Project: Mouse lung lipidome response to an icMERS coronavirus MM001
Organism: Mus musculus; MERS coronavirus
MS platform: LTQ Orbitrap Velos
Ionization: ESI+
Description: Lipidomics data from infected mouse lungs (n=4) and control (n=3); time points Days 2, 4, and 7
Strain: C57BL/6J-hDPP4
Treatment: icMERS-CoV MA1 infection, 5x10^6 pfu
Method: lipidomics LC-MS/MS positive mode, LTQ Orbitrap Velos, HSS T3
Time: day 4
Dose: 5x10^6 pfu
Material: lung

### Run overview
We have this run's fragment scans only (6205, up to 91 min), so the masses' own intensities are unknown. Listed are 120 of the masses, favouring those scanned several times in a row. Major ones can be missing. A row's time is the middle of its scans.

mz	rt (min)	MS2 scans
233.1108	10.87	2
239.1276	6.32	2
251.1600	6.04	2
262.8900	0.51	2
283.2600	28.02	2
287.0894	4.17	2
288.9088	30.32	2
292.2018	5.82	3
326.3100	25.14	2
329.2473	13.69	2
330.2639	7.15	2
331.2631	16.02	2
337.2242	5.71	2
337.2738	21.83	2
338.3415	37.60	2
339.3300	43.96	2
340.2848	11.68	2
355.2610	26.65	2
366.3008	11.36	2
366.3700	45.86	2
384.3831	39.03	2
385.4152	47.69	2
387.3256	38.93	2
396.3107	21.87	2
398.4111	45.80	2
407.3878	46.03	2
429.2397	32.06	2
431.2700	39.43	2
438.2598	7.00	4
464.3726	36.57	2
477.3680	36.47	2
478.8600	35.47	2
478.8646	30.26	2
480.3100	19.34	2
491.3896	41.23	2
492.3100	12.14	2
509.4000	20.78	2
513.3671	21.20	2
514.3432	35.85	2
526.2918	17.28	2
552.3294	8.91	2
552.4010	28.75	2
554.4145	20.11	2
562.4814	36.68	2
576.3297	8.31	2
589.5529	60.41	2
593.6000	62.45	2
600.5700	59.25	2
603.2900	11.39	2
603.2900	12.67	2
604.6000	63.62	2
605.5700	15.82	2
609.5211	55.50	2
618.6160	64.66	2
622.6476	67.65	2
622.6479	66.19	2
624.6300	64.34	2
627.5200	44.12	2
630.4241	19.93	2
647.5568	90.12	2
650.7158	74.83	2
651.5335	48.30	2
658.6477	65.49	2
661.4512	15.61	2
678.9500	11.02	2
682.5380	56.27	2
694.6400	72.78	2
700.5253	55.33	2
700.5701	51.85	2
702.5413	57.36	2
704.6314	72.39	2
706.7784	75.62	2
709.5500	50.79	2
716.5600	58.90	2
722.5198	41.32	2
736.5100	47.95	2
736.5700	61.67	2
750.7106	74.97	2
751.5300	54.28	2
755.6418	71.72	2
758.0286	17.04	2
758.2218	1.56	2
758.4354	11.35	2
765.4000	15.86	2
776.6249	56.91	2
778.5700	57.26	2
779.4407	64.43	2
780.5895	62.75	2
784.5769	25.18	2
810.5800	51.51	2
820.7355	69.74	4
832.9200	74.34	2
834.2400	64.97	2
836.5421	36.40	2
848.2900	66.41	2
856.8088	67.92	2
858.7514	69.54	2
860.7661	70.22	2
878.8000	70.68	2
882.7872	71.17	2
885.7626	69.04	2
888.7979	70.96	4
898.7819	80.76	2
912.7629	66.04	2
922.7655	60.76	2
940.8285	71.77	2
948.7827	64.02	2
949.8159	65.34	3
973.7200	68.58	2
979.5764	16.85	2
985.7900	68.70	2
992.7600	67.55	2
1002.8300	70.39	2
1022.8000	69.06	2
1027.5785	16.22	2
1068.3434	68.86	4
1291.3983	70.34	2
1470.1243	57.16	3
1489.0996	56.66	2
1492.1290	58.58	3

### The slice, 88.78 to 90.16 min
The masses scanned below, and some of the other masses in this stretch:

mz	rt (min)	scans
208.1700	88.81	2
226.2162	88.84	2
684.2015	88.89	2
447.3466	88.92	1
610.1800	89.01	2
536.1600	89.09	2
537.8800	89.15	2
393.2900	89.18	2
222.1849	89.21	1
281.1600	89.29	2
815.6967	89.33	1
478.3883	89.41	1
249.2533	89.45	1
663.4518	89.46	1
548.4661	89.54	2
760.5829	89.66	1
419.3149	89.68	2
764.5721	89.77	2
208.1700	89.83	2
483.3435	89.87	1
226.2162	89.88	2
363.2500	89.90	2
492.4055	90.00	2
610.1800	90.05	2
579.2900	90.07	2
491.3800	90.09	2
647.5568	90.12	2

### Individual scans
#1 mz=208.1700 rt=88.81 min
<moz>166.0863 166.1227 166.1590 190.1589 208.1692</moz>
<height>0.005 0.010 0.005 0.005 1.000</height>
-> Tentative composition C13H22NO+. May be an in-source fragment.
Assigned peaks:
  208.1692 C13H22NO+ precursor
  190.1589 C13H20N+
  166.1590 C11H20N+
  166.1227 C10H16NO+

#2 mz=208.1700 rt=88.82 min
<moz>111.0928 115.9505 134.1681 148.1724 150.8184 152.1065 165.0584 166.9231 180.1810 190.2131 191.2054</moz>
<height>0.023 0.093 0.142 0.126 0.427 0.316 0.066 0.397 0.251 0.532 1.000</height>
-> Tentative composition C13H22NO+. May be an in-source fragment. Some main peaks are unassigned, so the spectrum may be mixed.

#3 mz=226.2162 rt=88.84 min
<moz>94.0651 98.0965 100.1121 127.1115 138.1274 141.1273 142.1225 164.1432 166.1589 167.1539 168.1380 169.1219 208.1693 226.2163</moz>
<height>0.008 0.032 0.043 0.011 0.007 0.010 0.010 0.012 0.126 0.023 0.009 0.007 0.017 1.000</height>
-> Likely formula C14H27NO ([M+H]+, ion C14H28NO+).
Assigned peaks:
  226.2163 C14H28NO+ precursor
  168.1380 C10H18NO+
  166.1589 C11H20N+
  164.1432 C11H18N+
  142.1225 C8H16NO+
  141.1273 C9H17O+
  138.1274 C9H16N+
  127.1115 C8H15O+
  100.1121 C6H14N+
  98.0965 C6H12N+
  94.0651 C6H8N+

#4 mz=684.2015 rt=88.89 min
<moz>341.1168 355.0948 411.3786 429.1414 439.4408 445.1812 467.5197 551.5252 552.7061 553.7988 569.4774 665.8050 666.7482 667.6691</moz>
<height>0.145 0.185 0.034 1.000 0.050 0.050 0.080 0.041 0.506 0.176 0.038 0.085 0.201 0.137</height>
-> Reads as siloxane background ion. This scan alone may not settle the call.

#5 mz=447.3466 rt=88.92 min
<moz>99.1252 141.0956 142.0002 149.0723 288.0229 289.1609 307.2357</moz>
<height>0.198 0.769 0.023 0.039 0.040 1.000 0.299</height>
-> Tentative composition C28H47O4+. Some main peaks are unassigned, so the spectrum may be mixed.

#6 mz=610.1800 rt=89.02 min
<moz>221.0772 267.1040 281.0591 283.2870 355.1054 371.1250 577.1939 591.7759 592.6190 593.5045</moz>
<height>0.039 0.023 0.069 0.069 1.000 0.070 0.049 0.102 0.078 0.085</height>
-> Reads as siloxane background ion. This scan alone may not settle the call.

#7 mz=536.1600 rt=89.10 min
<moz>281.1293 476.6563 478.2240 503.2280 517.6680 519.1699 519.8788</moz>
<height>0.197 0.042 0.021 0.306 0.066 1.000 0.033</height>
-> Reads as siloxane background ion. This scan alone may not settle the call.

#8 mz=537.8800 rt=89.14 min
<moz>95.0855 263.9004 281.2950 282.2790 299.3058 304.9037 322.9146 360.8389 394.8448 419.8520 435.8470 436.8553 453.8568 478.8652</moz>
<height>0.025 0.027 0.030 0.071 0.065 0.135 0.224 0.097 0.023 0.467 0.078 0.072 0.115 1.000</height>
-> Reads as inorganic or metal-containing ion.

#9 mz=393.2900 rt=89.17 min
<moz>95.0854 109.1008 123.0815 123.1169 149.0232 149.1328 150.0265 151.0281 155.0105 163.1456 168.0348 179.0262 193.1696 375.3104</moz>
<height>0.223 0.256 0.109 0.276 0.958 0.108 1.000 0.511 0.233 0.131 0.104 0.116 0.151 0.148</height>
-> Fragments with one fitting formula: 149.1328 C11H17+, 123.1169 C9H15+, 123.0815 C8H11O+, 109.1008 C8H13+, 95.0854 C7H11+. No formula scored well. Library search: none.

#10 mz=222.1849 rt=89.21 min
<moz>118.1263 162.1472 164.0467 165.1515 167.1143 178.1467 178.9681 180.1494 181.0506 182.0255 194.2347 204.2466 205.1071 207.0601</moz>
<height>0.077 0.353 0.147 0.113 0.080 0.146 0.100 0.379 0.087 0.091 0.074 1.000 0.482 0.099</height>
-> Tentative composition C14H24NO+. Some main peaks are unassigned, so the spectrum may be mixed.

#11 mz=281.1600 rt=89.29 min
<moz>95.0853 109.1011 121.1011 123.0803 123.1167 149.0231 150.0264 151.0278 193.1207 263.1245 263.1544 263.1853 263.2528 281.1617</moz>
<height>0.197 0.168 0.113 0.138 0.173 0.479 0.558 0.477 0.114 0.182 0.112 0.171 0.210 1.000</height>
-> No formula scored well. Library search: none.

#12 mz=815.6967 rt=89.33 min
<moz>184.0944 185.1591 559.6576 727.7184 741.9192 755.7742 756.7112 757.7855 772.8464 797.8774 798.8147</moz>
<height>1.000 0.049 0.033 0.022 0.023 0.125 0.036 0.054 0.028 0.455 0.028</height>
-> Tentative composition C47H96N2O6P+.

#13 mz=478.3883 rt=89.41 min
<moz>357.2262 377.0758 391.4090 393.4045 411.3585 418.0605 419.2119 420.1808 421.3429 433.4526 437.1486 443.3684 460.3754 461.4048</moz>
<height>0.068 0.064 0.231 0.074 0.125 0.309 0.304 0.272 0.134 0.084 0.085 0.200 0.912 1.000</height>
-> Tentative composition C29H52NO4+.

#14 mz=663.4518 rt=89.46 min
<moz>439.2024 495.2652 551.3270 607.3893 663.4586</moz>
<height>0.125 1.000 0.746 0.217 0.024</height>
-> [M+H]+ of C42H63O4P, probably Tris(2,4-di-tert-butylphenyl)phosphate, CC(C)(C)c1ccc(OP(=O)(Oc2ccc(C(C)(C)C)cc2C(C)(C)C)Oc2ccc(C(C)(C)C)cc2C(C)(C)C)c(C(C)(C)C)c1. Class: Organic phosphoric acids and derivatives.
Assigned peaks:
  663.4586 C42H64O4P+ precursor
  607.3893 C38H56O4P+
  551.3270 C34H48O4P+
  495.2652 C30H40O4P+
  439.2024 C26H32O4P+
Structure candidates for C42H63O4P [M+H]+, most likely first:
  Tris(2,4-di-tert-butylphenyl)phosphate, CC(C)(C)c1ccc(OP(=O)(Oc2ccc(C(C)(C)C)cc2C(C)(C)C)Oc2ccc(C(C)(C)C)cc2C(C)(C)C)c(C(C)(C)C)c1 80%
  tris(3,5-ditert-butylphenyl) phosphate, CC(C)(C)c1cc(OP(=O)(Oc2cc(C(C)(C)C)cc(C(C)(C)C)c2)Oc2cc(C(C)(C)C)cc(C(C)(C)C)c2)cc(C(C)(C)C)c1 4%
  something else 16%

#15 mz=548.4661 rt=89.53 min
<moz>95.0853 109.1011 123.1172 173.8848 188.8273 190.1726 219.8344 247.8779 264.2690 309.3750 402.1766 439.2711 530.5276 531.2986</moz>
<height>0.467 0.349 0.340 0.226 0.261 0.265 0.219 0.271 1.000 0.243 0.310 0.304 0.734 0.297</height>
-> Tentative composition C34H62NO4+.

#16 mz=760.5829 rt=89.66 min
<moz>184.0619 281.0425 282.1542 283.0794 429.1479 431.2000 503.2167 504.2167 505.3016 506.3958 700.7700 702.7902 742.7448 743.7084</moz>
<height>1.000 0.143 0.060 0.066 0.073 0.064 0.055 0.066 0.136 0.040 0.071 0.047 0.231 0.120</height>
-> Tentative composition C42H83NO8P+.

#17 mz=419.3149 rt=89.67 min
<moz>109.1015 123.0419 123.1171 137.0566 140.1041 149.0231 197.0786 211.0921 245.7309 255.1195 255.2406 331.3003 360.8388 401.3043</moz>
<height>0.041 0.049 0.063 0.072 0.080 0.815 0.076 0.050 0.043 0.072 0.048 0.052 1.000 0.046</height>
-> Likely formula C26H42O4 ([M+H]+, ion C26H43O4+).

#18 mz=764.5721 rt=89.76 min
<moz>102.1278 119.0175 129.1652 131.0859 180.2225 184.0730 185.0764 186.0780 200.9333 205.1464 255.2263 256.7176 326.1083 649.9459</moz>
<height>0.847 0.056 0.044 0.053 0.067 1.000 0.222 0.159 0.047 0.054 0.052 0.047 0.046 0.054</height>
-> Fragments with one fitting formula: 131.0859 C10H11+, 102.1278 C6H16N+. No formula scored well. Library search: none.

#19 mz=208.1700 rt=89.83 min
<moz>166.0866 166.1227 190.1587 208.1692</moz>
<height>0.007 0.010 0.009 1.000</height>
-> Tentative composition C13H22NO+. May be an in-source fragment.
Assigned peaks:
  208.1692 C13H22NO+ precursor
  190.1587 C13H20N+
  166.1227 C10H16NO+

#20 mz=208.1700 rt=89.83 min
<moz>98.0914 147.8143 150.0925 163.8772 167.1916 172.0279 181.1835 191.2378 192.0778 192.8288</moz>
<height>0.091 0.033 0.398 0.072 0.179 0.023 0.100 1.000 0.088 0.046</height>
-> Tentative composition C13H22NO+. May be an in-source fragment. Some main peaks are unassigned, so the spectrum may be mixed.

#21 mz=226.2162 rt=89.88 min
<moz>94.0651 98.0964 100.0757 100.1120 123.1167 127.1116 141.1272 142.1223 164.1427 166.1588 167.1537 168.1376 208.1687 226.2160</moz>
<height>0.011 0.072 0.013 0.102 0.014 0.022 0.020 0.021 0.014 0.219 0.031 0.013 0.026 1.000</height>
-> Likely formula C14H27NO ([M+H]+, ion C14H28NO+).
Assigned peaks:
  226.2160 C14H28NO+ precursor
  168.1376 C10H18NO+
  166.1588 C11H20N+
  164.1427 C11H18N+
  142.1223 C8H16NO+
  141.1272 C9H17O+
  127.1116 C8H15O+
  123.1167 C9H15+
  100.1120 C6H14N+
  100.0757 C5H10NO+
  98.0964 C6H12N+
  94.0651 C6H8N+

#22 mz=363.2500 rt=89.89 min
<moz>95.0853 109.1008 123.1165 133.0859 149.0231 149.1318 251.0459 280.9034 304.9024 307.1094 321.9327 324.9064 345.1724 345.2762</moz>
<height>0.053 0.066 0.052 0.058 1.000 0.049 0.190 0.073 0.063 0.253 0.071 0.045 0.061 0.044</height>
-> Fragments with one fitting formula: 123.1165 C9H15+, 109.1008 C8H13+, 95.0853 C7H11+. No formula scored well. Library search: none.

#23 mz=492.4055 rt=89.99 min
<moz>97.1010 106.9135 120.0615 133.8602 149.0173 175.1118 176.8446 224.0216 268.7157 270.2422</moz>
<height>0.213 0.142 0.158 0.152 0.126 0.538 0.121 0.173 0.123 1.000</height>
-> Fragments with one fitting formula: 97.1010 C7H13+. Tentative formulas, best first: C30H54NO4+, score 0.16. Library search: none.

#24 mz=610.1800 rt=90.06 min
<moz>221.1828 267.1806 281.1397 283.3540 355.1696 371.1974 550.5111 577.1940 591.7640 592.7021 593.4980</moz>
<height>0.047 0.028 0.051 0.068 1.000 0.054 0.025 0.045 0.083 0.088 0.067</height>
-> Reads as siloxane background ion. This scan alone may not settle the call.

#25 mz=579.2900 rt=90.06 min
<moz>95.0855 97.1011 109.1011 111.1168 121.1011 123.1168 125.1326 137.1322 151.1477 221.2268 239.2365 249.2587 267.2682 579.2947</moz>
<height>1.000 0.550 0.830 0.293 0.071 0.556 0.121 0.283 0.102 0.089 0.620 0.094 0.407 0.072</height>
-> Fragments with one fitting formula: 151.1477 C11H19+, 137.1322 C10H17+, 125.1326 C9H17+, 123.1168 C9H15+, 121.1011 C9H13+, 111.1168 C8H15+, 109.1011 C8H13+, 97.1011 C7H13+, 95.0855 C7H11+. Tentative formulas, best first: C29H43N2O10+, score 0.10; C32H44NaO8+, score 0.10. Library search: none.

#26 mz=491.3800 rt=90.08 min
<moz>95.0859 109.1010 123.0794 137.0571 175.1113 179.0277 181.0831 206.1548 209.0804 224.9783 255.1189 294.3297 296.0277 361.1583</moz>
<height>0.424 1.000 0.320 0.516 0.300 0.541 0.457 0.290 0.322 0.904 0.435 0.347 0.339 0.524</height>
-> Fragments with one fitting formula: 109.1010 C8H13+, 95.0859 C7H11+. No formula scored well. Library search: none.

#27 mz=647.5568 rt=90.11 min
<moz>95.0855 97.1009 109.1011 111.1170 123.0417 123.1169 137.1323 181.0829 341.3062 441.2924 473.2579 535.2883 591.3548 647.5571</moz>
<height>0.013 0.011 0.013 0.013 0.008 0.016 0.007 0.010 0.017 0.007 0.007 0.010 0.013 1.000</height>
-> Tentative composition C39H76NaO5+. Another ion of the same compound would help confirm this.
Assigned peaks:
  647.5571 C39H76NaO5+ precursor
  341.3062 C21H41O3+
  181.0829 C8H14NaO3+
  137.1323 C10H17+
  123.1169 C9H15+
  123.0417 C5H8NaO2+
  111.1170 C8H15+
  109.1011 C8H13+
  97.1009 C7H13+
  95.0855 C7H11+

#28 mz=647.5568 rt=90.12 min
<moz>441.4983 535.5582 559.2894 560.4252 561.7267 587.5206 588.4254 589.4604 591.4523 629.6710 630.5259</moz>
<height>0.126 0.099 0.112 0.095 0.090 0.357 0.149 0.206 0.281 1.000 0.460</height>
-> Tentative composition C39H76NaO5+. Another ion of the same compound would help confirm this.

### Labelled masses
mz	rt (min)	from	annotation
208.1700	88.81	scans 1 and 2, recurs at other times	tentatively C13H22NO+ (perhaps background, or a peak's tail)
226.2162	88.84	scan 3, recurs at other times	probably C14H27NO [M+H]+ (perhaps background, or a peak's tail)
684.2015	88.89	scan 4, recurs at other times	probably a siloxane background ion (perhaps background, or a peak's tail)
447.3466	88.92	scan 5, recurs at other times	tentatively C28H47O4+ (the spectrum may be mixed) (perhaps background, or a peak's tail)
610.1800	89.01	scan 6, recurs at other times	probably a siloxane background ion (perhaps background, or a peak's tail)
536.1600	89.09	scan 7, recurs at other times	probably a siloxane background ion (perhaps background, or a peak's tail)
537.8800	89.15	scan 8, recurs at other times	probably an inorganic or metal-containing ion (perhaps background, or a peak's tail)
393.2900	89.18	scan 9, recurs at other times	unlabelled (perhaps background, or a peak's tail)
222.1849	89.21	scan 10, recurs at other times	tentatively C14H24NO+ (the spectrum may be mixed) (perhaps background, or a peak's tail)
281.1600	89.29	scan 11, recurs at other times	unlabelled (perhaps background, or a peak's tail)
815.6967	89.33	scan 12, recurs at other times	tentatively C47H96N2O6P+ (perhaps background, or a peak's tail)
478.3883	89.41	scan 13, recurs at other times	tentatively C29H52NO4+ (perhaps background, or a peak's tail)
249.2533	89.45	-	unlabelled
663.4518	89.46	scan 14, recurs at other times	likely Tris(2,4-di-tert-butylphenyl)phosphate, C42H63O4P [M+H]+, usually a lab contaminant (perhaps background, or a peak's tail)
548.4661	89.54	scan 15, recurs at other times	tentatively C34H62NO4+ (perhaps background, or a peak's tail)
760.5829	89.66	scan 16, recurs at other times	tentatively C42H83NO8P+ (perhaps background, or a peak's tail)
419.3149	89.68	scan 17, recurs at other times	probably C26H42O4 [M+H]+ (perhaps background, or a peak's tail)
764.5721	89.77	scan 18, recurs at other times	unlabelled (perhaps background, or a peak's tail)
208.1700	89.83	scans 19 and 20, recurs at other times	tentatively C13H22NO+ (perhaps background, or a peak's tail)
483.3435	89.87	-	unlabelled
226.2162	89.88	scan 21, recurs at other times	probably C14H27NO [M+H]+ (perhaps background, or a peak's tail)
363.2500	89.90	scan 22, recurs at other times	unlabelled (perhaps background, or a peak's tail)
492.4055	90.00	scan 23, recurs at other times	unlabelled (perhaps background, or a peak's tail)
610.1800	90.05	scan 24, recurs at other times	probably a siloxane background ion (perhaps background, or a peak's tail)
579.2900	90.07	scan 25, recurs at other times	unlabelled (perhaps background, or a peak's tail)
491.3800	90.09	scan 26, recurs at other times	unlabelled (perhaps background, or a peak's tail)
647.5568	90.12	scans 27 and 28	tentatively C39H76NaO5+